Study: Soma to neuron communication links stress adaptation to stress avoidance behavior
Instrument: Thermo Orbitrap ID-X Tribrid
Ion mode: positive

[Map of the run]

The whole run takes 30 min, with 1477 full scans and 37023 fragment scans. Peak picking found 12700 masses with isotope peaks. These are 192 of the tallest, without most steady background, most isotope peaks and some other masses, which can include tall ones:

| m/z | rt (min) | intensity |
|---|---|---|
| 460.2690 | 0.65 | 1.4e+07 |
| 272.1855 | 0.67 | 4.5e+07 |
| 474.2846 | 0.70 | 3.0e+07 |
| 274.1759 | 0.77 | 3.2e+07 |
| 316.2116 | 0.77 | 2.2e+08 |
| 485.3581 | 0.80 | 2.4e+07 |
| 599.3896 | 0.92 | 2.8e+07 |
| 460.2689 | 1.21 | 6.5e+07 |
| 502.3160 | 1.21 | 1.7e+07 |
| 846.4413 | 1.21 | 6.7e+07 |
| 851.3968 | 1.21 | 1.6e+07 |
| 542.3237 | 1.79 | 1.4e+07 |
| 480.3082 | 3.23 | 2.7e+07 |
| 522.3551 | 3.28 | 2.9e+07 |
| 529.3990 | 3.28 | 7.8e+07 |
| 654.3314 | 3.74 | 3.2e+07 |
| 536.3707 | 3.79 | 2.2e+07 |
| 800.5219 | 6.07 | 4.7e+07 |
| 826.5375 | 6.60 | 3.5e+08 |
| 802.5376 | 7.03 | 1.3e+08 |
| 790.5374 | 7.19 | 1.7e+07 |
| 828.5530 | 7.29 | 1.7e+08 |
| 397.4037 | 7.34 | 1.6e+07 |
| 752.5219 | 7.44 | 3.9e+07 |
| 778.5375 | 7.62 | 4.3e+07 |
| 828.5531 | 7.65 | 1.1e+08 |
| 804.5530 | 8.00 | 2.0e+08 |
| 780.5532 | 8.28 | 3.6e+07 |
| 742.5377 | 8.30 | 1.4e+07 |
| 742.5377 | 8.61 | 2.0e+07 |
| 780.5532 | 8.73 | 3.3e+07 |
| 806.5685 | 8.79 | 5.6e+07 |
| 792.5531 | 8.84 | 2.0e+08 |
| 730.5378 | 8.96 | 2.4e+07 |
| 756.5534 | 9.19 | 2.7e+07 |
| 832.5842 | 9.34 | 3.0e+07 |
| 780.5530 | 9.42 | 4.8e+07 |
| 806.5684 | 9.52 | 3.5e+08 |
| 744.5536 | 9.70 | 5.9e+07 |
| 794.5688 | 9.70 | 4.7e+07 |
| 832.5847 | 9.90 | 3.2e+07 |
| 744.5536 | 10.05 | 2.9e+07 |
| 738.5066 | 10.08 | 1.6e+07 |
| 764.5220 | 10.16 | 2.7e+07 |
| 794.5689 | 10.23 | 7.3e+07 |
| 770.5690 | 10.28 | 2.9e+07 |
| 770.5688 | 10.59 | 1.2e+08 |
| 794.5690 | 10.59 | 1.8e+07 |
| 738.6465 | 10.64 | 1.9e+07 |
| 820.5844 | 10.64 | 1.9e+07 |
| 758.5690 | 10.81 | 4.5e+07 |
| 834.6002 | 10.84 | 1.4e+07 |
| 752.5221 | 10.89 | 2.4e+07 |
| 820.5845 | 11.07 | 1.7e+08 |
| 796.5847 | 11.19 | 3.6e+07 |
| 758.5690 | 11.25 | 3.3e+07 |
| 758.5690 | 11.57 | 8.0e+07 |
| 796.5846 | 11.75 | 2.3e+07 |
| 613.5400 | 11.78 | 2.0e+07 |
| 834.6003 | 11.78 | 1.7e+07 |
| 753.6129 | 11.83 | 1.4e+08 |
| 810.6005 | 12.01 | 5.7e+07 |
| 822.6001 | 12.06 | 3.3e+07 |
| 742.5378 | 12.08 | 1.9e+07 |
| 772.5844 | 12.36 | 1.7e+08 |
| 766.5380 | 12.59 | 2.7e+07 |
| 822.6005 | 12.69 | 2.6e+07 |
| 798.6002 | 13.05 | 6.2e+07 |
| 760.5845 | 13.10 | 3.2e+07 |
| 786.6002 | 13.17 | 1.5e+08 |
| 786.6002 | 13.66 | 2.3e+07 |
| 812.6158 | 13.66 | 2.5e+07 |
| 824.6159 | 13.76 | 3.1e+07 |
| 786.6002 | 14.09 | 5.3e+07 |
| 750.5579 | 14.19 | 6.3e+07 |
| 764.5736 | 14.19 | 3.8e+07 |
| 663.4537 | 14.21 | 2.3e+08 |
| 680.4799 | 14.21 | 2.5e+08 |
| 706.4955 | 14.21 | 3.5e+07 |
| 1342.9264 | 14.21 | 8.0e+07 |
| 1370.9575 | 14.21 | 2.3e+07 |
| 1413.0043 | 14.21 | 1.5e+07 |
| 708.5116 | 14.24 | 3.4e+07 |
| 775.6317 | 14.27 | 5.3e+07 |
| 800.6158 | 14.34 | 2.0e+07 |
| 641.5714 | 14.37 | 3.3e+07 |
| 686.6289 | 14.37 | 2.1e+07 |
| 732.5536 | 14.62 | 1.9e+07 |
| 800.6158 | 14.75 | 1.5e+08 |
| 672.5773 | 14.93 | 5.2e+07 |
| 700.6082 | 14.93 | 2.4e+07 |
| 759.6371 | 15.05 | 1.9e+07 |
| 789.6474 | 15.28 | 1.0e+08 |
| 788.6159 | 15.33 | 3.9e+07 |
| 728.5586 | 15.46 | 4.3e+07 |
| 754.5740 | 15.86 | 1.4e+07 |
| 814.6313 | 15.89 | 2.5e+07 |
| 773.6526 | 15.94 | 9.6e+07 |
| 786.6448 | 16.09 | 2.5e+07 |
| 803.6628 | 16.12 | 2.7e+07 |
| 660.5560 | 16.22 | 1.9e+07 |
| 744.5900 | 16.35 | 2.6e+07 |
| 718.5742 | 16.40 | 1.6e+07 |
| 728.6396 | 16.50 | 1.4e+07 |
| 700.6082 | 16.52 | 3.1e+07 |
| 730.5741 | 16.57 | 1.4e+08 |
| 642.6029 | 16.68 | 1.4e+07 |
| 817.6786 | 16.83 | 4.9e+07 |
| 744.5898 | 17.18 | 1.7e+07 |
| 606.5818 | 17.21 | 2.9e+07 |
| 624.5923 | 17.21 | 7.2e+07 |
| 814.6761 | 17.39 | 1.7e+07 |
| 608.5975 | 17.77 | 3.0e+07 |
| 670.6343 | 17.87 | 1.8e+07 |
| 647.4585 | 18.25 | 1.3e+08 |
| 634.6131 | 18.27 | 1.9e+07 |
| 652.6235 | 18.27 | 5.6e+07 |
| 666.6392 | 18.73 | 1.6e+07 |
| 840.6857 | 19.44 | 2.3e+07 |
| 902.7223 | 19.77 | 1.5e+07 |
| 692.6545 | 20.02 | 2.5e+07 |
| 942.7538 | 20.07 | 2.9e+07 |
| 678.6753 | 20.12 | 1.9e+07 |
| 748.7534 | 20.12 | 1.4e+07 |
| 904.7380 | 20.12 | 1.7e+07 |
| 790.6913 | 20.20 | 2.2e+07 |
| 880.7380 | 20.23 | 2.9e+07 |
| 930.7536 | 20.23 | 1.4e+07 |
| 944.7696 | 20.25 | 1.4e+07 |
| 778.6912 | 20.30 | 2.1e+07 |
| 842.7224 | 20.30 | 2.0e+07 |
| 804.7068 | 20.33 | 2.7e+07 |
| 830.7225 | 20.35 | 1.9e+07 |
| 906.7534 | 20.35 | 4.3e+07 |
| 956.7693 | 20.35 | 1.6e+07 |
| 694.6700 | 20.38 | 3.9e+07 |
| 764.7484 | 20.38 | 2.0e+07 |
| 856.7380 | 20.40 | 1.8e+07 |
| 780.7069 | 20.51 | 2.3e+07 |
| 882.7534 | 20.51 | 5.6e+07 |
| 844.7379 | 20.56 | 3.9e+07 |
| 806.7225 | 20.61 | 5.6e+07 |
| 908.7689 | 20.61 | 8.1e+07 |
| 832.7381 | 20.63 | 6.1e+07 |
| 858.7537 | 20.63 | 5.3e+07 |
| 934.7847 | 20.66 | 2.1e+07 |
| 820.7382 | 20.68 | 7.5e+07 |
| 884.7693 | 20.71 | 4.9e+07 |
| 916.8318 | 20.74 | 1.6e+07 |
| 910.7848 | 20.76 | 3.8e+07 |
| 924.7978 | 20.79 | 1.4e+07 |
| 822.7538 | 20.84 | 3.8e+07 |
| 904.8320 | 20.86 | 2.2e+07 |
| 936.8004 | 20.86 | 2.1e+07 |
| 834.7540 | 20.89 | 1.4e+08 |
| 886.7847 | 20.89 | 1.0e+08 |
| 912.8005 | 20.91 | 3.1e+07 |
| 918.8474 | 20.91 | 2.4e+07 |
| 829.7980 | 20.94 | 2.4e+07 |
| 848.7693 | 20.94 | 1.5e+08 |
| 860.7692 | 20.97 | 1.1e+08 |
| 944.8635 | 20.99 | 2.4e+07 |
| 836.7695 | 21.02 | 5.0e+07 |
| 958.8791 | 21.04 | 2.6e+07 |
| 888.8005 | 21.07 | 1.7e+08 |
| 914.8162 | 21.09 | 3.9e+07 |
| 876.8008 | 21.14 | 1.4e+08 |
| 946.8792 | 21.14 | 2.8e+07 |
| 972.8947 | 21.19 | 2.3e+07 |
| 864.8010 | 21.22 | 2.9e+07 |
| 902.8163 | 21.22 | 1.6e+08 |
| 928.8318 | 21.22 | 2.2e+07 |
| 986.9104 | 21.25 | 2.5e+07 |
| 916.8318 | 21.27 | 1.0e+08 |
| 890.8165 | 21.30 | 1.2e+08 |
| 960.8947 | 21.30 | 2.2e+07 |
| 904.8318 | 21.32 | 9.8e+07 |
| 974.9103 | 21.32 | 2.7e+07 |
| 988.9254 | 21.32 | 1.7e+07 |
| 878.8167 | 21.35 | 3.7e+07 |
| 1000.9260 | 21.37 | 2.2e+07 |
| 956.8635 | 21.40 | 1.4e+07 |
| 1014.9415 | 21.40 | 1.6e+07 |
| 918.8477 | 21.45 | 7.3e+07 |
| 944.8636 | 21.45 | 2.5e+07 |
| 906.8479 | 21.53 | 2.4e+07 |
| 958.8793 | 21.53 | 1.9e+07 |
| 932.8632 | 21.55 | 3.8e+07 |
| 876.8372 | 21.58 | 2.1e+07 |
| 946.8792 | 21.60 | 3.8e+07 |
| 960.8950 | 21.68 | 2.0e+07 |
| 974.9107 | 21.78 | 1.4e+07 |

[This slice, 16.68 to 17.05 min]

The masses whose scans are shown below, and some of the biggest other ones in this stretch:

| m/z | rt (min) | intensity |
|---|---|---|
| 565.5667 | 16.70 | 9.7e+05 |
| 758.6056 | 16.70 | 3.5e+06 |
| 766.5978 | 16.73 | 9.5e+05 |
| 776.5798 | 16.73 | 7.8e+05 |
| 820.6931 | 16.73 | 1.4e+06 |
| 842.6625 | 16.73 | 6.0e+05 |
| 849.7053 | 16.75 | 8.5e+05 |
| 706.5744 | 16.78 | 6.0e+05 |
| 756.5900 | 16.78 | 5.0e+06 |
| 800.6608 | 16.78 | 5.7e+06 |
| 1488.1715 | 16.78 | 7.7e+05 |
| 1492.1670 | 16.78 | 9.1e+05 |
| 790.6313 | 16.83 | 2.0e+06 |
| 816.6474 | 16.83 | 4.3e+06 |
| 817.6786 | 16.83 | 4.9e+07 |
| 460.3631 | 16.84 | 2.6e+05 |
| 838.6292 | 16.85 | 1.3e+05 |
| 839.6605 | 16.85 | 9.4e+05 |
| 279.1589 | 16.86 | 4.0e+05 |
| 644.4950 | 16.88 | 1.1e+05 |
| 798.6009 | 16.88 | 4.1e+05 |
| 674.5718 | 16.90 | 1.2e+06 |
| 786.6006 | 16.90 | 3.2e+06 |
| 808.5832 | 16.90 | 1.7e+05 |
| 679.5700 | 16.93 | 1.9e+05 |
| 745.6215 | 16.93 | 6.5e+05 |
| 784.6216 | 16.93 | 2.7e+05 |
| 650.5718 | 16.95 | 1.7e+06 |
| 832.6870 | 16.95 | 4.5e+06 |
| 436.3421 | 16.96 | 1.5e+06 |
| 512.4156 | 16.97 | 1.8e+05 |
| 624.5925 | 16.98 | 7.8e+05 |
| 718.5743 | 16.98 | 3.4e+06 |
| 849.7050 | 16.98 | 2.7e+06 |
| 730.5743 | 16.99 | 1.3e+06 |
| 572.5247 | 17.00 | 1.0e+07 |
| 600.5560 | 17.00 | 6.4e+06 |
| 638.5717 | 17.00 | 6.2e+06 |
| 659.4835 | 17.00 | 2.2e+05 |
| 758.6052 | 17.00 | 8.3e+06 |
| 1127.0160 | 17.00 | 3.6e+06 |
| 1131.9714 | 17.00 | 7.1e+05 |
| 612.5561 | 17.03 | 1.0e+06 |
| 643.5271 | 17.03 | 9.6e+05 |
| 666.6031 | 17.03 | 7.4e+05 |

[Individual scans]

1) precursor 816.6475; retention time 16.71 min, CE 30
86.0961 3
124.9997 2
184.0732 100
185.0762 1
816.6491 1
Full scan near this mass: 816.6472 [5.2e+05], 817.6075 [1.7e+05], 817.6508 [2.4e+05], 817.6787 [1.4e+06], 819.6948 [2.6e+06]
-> Ion C46H91NO8P+, likely [M+H]+ of C46H90NO8P; structure open. Confidence 1.00.
Peaks: 816.6491 precursor; 184.0732 C5H15NO4P+

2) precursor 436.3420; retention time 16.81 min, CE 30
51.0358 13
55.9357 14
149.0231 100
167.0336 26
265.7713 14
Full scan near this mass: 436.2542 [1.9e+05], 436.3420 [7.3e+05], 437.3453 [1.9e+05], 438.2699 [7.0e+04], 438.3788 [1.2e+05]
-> The ion is C26H46NO4+. Confidence 0.94.
Possible structures for C26H42O4 [M+NH4]+ (probability): 0.18 Dinonyl phthalate, CCCCCCCCCOC(=O)c1ccccc1C(=O)OCCCCCCCCC; 0.05 Octyl decyl phthalate, CCCCCCCCCCOC(=O)c1ccccc1C(=O)OCCCCCCCC; 0.04 2-octadecoxycarbonylbenzoic acid, CCCCCCCCCCCCCCCCCCOC(=O)c1ccccc1C(=O)O; 0.03 2-(16-methylheptadecan-7-yloxycarbonyl)benzoic acid, CCCCCCC(CCCCCCCCC(C)C)OC(=O)c1ccccc1C(=O)O; 0.70 other
Peaks: 167.0336 C8H7O4+; 149.0231 C8H5O3+

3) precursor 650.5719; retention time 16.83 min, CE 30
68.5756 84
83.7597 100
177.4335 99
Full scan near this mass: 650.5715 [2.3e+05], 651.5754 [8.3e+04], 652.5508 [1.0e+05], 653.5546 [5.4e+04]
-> The ion is C40H76NO5+. A better scan would help confirm this. Much of the strong signal is not assigned to this ion.

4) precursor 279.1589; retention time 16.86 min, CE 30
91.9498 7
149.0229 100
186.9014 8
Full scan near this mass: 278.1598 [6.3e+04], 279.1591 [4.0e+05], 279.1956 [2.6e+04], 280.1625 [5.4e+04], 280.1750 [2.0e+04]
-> The ion is C16H23O4+. Confidence 0.94.
Possible structures for C16H22O4 [M+H]+ (probability): 0.26 Dibutyl phthalate, CCCCOC(=O)c1ccccc1C(=O)OCCCC; 0.05 Diisobutyl phthalate, CC(C)COC(=O)c1ccccc1C(=O)OCC(C)C; 0.04 Octyl hydrogen phthalate, CCCCCCCCOC(=O)c1ccccc1C(=O)O; 0.03 MEHP, CCCCC(CC)COC(=O)c1ccccc1C(=O)O; 0.62 other
Peaks: 149.0229 C8H5O3+

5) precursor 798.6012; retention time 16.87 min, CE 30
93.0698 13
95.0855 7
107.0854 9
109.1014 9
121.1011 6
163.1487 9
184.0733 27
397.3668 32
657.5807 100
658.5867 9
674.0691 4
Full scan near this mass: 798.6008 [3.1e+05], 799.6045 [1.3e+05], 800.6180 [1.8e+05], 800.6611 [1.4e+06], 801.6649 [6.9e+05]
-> The ion is C45H85NO8P+. Confidence 1.00.
Peaks: 657.5807 C43H77O4+; 397.3668 C25H49O3+; 184.0733 C5H15NO4P+; 163.1487 C12H19+; 121.1011 C9H13+; 109.1014 C8H13+; 107.0854 C8H11+; 95.0855 C7H11+; 93.0698 C7H9+

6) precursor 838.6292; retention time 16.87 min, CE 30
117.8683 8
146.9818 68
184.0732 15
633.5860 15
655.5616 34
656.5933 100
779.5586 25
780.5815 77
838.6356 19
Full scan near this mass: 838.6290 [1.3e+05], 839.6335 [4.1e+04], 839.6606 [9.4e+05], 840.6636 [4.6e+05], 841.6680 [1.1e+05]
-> Appears at about the same time as scan 1, and the two masses fit one molecule, C46H90NO8P, as [M+H]+ there and [M+Na]+ here. Tentatively the lipid PC 38:1 (C46H90NO8P, [M+Na]+). Confidence 0.62.
Peaks: 838.6356 precursor; 656.5933 C41H79NNaO3+; 655.5616 C41H76NaO4+; 146.9818 C2H5NaO4P+

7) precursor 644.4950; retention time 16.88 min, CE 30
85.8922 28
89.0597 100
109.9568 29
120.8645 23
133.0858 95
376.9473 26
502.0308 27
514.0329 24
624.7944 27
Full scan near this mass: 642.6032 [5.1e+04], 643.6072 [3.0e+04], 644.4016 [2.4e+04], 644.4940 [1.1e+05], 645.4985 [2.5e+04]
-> Tentatively CCCCCCCCCCCCOCCOCCOCCOCCOCCOCCOCCOCCOCCOCCO or a related isomer (C32H66O11, [M+NH4]+). Confidence 0.53.
Peaks: 133.0858 C6H13O3+; 89.0597 C4H9O2+

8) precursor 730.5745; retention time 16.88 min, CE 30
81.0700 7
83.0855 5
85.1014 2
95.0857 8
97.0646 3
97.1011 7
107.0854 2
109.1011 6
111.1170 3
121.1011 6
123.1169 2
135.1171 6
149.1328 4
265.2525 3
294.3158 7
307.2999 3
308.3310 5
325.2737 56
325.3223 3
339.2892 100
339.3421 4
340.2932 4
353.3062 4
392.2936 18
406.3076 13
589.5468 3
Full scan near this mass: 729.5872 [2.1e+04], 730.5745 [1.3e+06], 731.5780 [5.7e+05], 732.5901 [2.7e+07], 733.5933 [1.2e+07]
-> The ion is C41H81NO7P+. Confidence 1.00. Class: Glycerophospholipids.
Peaks: 406.3076 C21H45NO4P+; 392.2936 C27H38NO+; 339.2892 C21H39O3+; 325.2737 C20H37O3+; 308.3310 C21H42N+; 294.3158 C20H40N+; 135.1171 C10H15+; 121.1011 C9H13+; 109.1011 C8H13+; 97.1011 C7H13+; 95.0857 C7H11+; 83.0855 C6H11+; 81.0700 C6H9+

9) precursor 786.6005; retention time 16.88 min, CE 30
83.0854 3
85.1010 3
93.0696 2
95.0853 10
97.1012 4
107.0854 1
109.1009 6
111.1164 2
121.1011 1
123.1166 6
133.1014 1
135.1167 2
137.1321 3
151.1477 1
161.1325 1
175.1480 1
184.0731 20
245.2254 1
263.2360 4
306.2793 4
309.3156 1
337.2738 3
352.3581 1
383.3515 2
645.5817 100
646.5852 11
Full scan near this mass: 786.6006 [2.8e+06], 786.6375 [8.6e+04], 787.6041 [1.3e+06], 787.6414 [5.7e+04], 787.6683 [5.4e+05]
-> The ion is C44H85NO8P+. Confidence 1.00.
Peaks: 645.5817 C42H77O4+; 306.2793 C20H36NO+; 184.0731 C5H15NO4P+; 123.1166 C9H15+; 109.1009 C8H13+; 97.1012 C7H13+; 95.0853 C7H11+

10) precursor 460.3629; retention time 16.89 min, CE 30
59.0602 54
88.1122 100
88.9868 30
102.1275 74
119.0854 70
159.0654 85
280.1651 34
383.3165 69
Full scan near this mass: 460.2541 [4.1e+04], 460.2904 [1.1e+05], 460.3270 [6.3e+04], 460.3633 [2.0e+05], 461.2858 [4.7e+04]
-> The ion is C25H50NO6+. Confidence 0.96.
Peaks: 159.0654 C7H11O4+; 119.0854 C9H11+; 88.9868 C2HO4+

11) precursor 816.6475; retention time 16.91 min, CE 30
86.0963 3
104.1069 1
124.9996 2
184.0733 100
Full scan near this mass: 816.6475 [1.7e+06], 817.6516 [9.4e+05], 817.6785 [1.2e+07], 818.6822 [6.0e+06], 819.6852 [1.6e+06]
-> Comes out with scan 6, and together they fit one molecule, C46H90NO8P, as [M+Na]+ there and [M+H]+ here. That would make the ion C46H91NO8P+.
Peaks: 184.0733 C5H15NO4P+

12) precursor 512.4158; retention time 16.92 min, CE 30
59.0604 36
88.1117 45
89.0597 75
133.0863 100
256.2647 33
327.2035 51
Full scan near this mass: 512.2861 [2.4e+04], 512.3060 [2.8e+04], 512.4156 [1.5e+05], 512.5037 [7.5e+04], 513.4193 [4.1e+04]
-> The ion is C26H58NO8+. Confidence 0.99.
Peaks: 133.0863 C6H13O3+; 89.0597 C4H9O2+

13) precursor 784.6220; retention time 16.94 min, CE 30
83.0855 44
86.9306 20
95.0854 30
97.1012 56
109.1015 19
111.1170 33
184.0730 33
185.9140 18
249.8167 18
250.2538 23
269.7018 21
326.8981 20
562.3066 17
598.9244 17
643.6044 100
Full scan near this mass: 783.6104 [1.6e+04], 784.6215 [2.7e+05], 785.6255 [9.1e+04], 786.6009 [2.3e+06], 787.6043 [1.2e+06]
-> The ion is C45H87NO7P+.

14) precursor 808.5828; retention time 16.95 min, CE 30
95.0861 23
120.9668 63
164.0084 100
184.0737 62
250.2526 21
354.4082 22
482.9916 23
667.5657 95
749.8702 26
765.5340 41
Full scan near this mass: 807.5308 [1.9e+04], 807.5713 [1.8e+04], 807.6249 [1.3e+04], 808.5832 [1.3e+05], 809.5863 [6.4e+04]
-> Tentative composition C44H84NNaO8P+. Confidence 0.77.
Peaks: 354.4082 C24H52N+; 250.2526 C17H32N+; 164.0084 C2H8NNaO4P+; 95.0861 C7H11+

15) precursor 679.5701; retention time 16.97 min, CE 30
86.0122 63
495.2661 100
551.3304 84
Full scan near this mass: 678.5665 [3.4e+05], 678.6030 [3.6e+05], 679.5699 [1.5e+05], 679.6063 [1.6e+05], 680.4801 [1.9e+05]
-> The ion is C41H76NO6+. What was isolated is the M+1 isotope of that ion. The spectrum may be mixed.

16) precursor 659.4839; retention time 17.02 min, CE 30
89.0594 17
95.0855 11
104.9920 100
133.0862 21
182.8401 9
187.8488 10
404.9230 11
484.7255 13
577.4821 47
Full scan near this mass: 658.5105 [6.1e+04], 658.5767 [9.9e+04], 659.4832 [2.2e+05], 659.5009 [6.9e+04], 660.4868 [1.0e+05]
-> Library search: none. Formula: undetermined. Low-mass fragments fit 95.0855 C7H11+, 89.0594 C4H9O2+.

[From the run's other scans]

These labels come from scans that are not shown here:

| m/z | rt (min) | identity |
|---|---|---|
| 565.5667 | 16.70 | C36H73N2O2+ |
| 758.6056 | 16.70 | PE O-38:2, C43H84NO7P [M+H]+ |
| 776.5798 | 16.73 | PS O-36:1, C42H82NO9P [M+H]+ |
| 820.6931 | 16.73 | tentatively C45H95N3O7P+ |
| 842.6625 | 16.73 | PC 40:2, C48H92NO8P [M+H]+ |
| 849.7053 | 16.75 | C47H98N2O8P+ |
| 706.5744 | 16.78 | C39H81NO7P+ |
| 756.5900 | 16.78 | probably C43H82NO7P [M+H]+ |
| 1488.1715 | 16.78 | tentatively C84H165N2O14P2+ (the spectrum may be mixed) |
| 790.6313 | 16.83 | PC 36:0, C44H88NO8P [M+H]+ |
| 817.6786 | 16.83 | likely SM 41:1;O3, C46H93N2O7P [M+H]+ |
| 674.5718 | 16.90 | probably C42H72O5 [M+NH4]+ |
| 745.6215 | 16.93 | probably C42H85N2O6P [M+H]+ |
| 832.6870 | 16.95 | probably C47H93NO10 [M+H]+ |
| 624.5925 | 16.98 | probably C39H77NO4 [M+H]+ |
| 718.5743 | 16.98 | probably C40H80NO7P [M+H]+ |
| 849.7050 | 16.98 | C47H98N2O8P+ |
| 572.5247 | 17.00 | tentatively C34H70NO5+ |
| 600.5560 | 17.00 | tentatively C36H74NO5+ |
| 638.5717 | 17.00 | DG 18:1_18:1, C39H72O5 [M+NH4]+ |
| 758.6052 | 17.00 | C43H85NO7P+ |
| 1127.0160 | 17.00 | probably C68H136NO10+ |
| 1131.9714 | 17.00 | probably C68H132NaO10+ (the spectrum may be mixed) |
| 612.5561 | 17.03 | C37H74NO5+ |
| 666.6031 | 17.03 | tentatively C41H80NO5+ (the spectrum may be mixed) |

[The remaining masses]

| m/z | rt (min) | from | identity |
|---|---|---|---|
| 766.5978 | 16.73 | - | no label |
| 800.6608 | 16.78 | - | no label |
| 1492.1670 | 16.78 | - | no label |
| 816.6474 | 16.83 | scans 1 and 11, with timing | probably [M+H]+ of the molecule that gives 838.6292 (tentatively PC 38:1) |
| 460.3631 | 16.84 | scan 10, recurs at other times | C25H50NO6+ (perhaps background, or a peak's tail) |
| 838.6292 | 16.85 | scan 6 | tentatively PC 38:1, C46H90NO8P [M+Na]+ |
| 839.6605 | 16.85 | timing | probably [M+Na]+ of the molecule that gives 817.6786 (likely SM 41:1;O3) |
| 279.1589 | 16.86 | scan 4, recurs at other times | C16H23O4+ (perhaps background, or a peak's tail) |
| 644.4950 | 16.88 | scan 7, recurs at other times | tentatively CCCCCCCCCCCCOCCOCCOCCOCCOCCOCCOCCOCCOCCOCCO or an isomer, C32H66O11 [M+NH4]+, usually a lab contaminant (perhaps background, or a peak's tail) |
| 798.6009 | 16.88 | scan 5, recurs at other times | C45H85NO8P+ (perhaps background, or a peak's tail) |
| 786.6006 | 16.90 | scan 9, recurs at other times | C44H85NO8P+ (perhaps background, or a peak's tail) |
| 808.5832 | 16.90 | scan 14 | tentatively C44H84NNaO8P+ |
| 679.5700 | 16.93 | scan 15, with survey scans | probably an isotope peak of 678.5666 |
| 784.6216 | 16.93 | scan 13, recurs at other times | probably C45H87NO7P+ (perhaps background, or a peak's tail) |
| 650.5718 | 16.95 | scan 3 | probably C40H76NO5+ (the spectrum may be mixed) |
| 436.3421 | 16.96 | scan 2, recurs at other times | C26H46NO4+ (perhaps background, or a peak's tail) |
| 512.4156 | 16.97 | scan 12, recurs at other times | C26H58NO8+ (perhaps background, or a peak's tail) |
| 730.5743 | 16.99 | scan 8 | C41H81NO7P+ |
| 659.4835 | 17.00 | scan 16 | no label |
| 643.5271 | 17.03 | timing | probably [M+Na]+ of the molecule that gives 638.5717 (DG 18:1_18:1) |

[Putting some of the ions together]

- At 16.83 min, 2 masses probably come from one molecule, likely SM 41:1;O3 (C46H93N2O7P): 817.6786 [M+H]+ and 839.6605 [M+Na]+.
- At 16.85 min, 2 masses probably come from one molecule, tentatively PC 38:1 (C46H90NO8P): 838.6292 [M+Na]+ and 816.6474 [M+H]+.
- At 17.00 min, 2 masses probably come from one molecule, DG 18:1_18:1 (C39H72O5): 638.5717 [M+NH4]+ and 643.5271 [M+Na]+.